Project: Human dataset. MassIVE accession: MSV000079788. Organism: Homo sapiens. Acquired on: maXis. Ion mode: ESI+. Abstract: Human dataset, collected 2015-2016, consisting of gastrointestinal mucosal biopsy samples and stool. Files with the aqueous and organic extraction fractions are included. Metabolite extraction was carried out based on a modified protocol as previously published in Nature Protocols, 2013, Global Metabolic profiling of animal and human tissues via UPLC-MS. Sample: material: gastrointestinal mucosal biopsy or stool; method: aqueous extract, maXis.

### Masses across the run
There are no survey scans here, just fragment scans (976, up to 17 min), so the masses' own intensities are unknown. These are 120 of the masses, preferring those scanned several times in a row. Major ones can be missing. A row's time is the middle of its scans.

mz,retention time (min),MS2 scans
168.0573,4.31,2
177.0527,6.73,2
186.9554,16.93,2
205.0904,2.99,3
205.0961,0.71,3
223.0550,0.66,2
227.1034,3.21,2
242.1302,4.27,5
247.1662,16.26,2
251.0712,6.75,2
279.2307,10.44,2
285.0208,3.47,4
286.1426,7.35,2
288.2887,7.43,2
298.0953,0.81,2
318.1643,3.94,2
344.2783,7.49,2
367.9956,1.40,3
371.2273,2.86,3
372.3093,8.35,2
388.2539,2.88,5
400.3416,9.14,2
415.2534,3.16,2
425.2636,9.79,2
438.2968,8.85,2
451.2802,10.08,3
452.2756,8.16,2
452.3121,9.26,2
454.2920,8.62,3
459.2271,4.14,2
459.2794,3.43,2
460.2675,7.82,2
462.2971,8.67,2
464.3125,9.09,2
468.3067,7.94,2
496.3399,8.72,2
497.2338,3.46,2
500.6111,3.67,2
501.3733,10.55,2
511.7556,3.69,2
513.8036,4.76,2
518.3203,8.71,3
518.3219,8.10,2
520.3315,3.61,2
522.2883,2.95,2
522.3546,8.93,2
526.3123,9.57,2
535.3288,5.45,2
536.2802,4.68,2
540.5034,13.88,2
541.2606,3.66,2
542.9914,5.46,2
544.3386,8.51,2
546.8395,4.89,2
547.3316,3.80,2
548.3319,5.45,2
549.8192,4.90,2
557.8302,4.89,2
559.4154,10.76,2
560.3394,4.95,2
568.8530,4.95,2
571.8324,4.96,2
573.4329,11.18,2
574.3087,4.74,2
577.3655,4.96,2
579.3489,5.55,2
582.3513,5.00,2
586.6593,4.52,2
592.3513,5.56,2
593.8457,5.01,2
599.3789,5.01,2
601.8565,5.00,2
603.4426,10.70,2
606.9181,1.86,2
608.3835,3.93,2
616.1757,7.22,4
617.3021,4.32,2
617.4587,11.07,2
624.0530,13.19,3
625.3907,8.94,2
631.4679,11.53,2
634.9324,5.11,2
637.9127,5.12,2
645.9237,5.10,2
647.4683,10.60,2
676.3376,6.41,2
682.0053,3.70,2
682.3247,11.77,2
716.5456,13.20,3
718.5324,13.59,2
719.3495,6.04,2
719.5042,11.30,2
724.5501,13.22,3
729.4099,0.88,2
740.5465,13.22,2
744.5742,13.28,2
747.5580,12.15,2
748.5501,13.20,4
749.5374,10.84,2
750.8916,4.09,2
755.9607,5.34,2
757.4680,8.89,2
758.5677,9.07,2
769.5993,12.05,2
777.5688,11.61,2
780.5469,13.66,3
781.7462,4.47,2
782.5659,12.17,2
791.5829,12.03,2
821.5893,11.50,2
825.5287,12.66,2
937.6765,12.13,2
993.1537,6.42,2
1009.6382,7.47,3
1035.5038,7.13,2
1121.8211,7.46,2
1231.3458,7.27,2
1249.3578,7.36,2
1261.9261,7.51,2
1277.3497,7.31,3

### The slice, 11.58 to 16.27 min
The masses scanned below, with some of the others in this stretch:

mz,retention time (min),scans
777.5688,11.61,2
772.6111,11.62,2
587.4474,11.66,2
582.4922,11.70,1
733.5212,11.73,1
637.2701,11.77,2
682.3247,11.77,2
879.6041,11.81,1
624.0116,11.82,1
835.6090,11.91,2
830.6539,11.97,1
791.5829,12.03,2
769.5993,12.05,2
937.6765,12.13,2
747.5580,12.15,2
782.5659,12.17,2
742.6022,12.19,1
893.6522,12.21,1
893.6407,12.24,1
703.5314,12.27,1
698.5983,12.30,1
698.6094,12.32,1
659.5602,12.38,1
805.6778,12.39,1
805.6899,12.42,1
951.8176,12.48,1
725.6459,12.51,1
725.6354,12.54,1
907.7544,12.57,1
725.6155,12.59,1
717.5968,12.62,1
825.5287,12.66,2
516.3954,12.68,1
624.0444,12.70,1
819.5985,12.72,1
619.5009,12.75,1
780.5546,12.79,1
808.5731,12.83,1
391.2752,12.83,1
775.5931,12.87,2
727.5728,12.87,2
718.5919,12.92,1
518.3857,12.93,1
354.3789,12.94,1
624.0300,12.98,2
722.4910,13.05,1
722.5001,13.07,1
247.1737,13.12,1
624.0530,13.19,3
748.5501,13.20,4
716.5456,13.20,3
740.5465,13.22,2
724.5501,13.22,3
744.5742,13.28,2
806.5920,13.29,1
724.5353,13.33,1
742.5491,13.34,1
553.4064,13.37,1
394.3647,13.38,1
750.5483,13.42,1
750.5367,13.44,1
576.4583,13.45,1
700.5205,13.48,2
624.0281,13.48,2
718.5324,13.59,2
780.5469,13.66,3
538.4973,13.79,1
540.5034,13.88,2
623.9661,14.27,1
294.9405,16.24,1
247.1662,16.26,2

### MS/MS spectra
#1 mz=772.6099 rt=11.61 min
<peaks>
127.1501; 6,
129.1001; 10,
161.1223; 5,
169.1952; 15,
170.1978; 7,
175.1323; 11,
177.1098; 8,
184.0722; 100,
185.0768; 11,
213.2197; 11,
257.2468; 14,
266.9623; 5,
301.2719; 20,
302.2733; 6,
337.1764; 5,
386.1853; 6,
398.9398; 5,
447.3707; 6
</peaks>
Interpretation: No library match. Formula: undetermined. By mass alone: 169.1952 C12H25+.

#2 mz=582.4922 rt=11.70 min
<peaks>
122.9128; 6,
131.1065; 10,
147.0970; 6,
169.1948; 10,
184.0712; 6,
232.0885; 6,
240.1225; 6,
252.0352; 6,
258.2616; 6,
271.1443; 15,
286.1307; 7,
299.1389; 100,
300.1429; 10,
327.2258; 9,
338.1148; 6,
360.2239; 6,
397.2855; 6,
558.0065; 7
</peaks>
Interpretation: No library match. Formula: undetermined. By mass alone: 169.1948 C12H25+.

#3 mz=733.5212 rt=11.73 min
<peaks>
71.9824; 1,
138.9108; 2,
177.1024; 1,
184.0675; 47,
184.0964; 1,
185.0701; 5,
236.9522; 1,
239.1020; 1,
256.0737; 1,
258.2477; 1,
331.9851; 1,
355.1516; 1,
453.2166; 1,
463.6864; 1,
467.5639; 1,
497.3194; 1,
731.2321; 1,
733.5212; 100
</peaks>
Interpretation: Ion formula probably C42H74N2O6P+. This scan alone may not settle the call.

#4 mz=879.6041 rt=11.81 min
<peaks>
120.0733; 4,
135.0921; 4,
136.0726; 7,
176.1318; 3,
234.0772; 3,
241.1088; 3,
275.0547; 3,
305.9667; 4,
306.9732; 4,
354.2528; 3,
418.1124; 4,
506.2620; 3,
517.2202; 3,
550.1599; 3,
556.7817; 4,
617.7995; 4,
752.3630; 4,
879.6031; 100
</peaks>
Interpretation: Ion formula probably C48H89NaO10P+. Another ion of the same compound would help confirm this.

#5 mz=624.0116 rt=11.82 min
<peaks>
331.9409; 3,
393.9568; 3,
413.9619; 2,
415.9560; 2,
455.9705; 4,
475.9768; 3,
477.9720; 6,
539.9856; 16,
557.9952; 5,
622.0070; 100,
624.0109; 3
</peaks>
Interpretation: Likely inorganic or metal-containing ion.

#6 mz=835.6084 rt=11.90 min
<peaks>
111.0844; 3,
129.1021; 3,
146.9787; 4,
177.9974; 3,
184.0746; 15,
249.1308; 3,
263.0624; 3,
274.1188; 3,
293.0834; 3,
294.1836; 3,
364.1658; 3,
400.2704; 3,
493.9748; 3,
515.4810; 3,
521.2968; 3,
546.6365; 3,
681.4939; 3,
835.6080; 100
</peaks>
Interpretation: Ion formula probably C48H85NO8P+. The selected precursor is its M+1 isotope peak.

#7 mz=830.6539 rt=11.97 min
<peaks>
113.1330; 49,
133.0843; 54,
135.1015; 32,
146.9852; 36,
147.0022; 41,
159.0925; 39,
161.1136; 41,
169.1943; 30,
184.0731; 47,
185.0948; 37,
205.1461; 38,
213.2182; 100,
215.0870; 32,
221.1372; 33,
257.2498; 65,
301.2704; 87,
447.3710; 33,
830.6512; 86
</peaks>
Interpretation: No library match. Formula: undetermined. By mass alone: 169.1943 C12H25+, 135.1015 C6H15O3+, 113.1330 C8H17+.

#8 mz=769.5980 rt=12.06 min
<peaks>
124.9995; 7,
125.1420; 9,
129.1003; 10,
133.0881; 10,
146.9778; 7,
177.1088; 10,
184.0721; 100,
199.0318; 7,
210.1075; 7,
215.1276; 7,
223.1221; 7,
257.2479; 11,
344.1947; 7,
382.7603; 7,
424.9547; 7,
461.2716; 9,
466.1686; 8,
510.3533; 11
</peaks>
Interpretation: Ion formula probably C44H83NO7P+. The selected precursor is its M+1 isotope peak.

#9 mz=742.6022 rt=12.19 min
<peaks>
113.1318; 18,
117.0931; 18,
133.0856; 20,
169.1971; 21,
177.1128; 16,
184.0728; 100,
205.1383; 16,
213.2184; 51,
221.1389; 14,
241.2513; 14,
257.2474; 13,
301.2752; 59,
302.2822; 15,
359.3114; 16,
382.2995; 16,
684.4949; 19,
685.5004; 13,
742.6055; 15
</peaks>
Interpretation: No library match. Formula: undetermined. By mass alone: 113.1318 C8H17+.

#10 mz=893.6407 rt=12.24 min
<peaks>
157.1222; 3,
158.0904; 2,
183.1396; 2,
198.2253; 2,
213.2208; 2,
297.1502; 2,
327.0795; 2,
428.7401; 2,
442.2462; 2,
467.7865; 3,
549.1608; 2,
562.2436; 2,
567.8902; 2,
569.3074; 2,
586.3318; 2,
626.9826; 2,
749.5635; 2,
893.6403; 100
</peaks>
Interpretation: Ion formula probably C50H95KO8P+. Another ion of the same compound would help confirm this.

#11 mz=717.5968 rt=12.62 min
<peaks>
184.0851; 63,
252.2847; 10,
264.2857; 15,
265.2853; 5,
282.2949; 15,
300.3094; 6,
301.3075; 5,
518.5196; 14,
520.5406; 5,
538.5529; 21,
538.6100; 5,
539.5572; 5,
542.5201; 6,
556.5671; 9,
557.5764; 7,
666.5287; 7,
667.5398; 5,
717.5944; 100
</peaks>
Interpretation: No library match. Tentative formulas, best first: C40H81N2O8+, score 0.08.

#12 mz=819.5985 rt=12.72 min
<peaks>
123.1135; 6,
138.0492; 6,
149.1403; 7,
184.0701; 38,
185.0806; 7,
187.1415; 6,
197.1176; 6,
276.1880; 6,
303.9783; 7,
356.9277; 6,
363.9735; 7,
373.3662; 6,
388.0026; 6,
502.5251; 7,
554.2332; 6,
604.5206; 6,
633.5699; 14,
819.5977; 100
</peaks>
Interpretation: Ion formula probably C44H85NO10P+. The selected precursor is its M+1 isotope peak.

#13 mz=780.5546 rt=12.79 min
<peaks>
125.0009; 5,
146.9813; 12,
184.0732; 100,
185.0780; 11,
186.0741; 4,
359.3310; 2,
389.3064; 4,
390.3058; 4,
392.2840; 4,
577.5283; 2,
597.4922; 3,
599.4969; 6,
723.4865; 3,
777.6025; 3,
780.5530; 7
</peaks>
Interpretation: [M+H]+ of PC 36:5, C44H78NO8P.
Peak assignments:
- m/z 184.0732 C5H15NO4P+
- m/z 780.5530 precursor

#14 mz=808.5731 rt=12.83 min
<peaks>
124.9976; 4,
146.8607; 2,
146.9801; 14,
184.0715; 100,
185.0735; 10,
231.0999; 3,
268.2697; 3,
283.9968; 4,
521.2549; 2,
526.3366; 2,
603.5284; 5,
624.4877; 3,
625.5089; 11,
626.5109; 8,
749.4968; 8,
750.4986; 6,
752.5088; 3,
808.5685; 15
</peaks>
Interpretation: Ion formula probably C42H83NO11P+. This scan alone may not settle the call.
Ranked candidates for C42H82NO11P [M+H]+:
- CCCCCCCCCCCCCCCC(=O)OCC(COP(=O)([O-])OCC[N+](C)(C)C)OC(=O)CCCCCCCC1OOC(CCCCCCCC)O1 0.27
- other 0.73
Peak assignments:
- m/z 184.0715 C5H15NO4P+
- m/z 749.4968 C39H74O11P+
- m/z 808.5685 precursor

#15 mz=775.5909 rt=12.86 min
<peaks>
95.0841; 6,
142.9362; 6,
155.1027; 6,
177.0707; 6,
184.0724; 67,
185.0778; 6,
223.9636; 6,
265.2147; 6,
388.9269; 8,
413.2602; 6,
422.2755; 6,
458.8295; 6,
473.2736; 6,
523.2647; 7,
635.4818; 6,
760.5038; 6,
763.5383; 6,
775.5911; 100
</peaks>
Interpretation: Tentatively the lipid PC 34:2 (C42H80NO8P, [M+NH4]+).
Peak assignments:
- m/z 95.0841 C7H11+
- m/z 177.0707 C14H9+
- m/z 184.0724 C5H15NO4P+
- m/z 265.2147 C17H29O2+
- m/z 775.5911 precursor

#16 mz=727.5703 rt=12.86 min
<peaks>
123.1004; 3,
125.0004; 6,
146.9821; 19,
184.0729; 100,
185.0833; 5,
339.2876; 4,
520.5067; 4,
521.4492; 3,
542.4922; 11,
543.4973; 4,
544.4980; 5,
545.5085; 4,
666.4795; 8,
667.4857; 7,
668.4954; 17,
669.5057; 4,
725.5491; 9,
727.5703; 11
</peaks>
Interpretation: C41H80N2O6P+; most likely C41H79N2O6P as [M+H]+. No structure assigned.
Peak assignments:
- m/z 125.0004 C2H6O4P+
- m/z 184.0729 C5H15NO4P+
- m/z 339.2876 C21H39O3+
- m/z 520.5067 C34H66NO2+
- m/z 542.4922 C36H64NO2+
- m/z 668.4954 C38H71NO6P+
- m/z 727.5703 precursor

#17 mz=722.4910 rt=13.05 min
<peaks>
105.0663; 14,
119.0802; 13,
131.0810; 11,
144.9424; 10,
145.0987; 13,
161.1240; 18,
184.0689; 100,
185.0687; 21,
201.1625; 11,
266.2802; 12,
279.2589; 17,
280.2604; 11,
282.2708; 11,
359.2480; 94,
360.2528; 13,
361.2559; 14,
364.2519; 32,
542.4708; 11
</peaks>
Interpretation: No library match. Formula: undetermined. By mass alone: 119.0802 C4H11N2O2+.

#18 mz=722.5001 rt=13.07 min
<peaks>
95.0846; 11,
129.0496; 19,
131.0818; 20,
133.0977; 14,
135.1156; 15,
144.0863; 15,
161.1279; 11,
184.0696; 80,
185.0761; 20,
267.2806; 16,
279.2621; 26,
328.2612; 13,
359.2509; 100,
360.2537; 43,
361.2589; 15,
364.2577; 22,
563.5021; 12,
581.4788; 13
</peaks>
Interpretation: Ion formula probably C37H73NO10P+. This spectrum alone may not be enough to confirm it.
Peak assignments:
- m/z 95.0846 C7H11+
- m/z 135.1156 C10H15+
- m/z 328.2612 C22H34NO+
- m/z 364.2577 C18H39NO4P+
- m/z 563.5021 C36H67O4+
- m/z 581.4788 C35H65O6+

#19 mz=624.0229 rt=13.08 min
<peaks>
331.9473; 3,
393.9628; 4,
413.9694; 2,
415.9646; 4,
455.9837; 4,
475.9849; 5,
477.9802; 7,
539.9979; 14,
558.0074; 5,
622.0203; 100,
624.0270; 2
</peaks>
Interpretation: Likely inorganic or metal-containing ion. This scan alone may not settle the call.

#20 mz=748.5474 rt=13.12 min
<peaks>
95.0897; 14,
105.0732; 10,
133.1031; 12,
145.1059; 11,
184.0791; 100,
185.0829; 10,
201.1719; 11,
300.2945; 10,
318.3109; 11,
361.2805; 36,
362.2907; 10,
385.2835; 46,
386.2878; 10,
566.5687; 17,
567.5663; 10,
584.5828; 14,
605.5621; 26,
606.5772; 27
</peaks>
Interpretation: Ion formula probably C40H79NO9P+. This scan alone may not settle the call.

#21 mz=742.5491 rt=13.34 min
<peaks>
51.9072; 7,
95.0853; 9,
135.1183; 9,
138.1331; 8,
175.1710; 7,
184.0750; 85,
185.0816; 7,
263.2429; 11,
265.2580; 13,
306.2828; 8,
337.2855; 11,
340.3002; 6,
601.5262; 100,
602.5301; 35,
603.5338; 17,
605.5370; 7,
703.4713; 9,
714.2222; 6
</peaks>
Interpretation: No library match. Formula: undetermined. Mass differences fit C2H8NO4P to 601.5262. By mass alone: 95.0853 C7H11+.

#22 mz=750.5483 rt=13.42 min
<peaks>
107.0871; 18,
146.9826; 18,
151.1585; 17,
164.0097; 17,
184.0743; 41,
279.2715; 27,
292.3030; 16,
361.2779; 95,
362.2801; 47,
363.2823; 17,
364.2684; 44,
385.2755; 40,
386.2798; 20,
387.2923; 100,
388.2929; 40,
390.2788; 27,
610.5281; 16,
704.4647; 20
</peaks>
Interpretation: Ion formula probably C43H77NO7P+. Class: Glycerophospholipids. This scan alone may not settle the call.
Peak assignments:
- m/z 146.9826 C4H4O4P+
- m/z 164.0097 C4H7NO4P+
- m/z 610.5281 C37H73NO3P+

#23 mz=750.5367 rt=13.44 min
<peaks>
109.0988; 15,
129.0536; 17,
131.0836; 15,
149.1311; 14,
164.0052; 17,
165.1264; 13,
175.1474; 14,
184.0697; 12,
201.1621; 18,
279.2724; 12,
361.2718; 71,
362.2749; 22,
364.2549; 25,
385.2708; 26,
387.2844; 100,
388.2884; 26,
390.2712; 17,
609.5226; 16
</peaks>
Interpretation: Ion formula C43H77NO7P+; adduct and structure open.

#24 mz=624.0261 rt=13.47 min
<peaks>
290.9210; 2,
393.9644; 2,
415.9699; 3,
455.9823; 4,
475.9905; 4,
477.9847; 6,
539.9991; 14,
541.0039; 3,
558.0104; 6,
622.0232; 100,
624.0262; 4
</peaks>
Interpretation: Likely inorganic or metal-containing ion.

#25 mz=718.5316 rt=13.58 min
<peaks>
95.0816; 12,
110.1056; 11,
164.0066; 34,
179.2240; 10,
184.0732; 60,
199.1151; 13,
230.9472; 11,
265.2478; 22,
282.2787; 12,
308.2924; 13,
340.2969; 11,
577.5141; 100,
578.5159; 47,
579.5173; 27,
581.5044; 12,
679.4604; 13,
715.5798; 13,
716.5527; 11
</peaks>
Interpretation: Ion formula probably C39H77NO8P+.
Peak assignments:
- m/z 184.0732 C5H15NO4P+
- m/z 282.2787 C18H36NO+
- m/z 308.2924 C20H38NO+
- m/z 340.2969 C24H38N+
- m/z 577.5141 C37H69O4+
- m/z 581.5044 C36H70O3P+

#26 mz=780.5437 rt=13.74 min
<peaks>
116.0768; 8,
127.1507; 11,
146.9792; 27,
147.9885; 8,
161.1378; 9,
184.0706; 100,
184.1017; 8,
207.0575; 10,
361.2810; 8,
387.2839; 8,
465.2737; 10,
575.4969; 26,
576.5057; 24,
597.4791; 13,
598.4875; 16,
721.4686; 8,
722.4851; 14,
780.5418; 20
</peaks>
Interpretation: Ion formula probably C42H80NNaO8P+. This scan alone may not settle the call.
Peak assignments:
- m/z 387.2839 C23H40NaO3+
- m/z 465.2737 C24H43NaO5P+
- m/z 598.4875 C33H70NNaO4P+
- m/z 780.5418 precursor

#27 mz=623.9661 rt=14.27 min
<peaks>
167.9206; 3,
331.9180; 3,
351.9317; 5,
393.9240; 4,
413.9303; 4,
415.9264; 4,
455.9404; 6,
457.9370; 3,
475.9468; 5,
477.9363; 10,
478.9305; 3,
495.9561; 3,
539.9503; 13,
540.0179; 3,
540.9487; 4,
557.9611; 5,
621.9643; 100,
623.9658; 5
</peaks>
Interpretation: Likely inorganic or metal-containing ion.

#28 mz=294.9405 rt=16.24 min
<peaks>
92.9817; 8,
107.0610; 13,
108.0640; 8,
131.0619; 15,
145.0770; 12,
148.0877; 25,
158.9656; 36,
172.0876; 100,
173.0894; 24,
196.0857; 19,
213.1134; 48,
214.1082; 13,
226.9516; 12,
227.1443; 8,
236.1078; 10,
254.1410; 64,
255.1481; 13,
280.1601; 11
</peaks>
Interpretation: Likely salt cluster ion. This scan alone may not settle the call.

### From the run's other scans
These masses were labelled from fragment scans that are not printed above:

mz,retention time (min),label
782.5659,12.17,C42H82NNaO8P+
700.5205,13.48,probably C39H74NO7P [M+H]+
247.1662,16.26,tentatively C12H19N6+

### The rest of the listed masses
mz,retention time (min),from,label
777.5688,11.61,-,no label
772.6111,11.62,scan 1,no label
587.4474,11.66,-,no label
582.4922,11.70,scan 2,no label
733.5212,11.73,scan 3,tentatively C42H74N2O6P+
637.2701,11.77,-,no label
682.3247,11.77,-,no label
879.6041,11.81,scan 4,tentatively C48H89NaO10P+
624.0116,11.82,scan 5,probably an inorganic or metal-containing ion
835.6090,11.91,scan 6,perhaps an isotope peak of C48H85NO8P+
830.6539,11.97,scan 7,no label
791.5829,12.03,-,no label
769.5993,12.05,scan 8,perhaps an isotope peak of C44H83NO7P+
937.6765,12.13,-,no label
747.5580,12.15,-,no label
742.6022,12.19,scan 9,no label
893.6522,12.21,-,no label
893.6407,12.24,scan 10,tentatively C50H95KO8P+
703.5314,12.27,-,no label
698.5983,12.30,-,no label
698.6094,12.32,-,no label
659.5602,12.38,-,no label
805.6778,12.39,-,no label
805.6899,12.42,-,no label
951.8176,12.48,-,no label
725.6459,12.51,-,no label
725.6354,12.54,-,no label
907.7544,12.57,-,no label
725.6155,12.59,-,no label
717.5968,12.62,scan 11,no label
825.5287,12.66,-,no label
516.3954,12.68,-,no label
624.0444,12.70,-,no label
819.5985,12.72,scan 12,perhaps an isotope peak of C44H85NO10P+
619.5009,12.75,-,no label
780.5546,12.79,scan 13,"PC 36:5, C44H78NO8P [M+H]+"
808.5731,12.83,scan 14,tentatively C42H83NO11P+
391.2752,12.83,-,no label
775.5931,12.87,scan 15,"tentatively PC 34:2, C42H80NO8P [M+NH4]+"
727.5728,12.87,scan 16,probably C41H79N2O6P [M+H]+
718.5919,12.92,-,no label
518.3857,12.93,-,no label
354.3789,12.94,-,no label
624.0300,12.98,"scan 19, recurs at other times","probably an inorganic or metal-containing ion (perhaps background, or a peak's tail)"
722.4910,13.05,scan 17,no label
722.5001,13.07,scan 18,tentatively C37H73NO10P+
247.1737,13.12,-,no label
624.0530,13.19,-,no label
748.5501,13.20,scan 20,tentatively C40H79NO9P+
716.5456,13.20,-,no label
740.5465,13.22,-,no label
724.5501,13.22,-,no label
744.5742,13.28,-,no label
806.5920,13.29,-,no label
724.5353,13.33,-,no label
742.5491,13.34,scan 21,no label
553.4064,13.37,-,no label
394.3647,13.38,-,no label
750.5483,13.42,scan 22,tentatively C43H77NO7P+
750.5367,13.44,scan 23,probably C43H77NO7P+
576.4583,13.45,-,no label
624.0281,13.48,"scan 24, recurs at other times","probably an inorganic or metal-containing ion (perhaps background, or a peak's tail)"
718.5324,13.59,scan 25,tentatively C39H77NO8P+
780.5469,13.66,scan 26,tentatively C42H80NNaO8P+
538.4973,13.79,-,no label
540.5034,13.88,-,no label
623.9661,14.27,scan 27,probably an inorganic or metal-containing ion
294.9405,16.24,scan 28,probably a salt cluster ion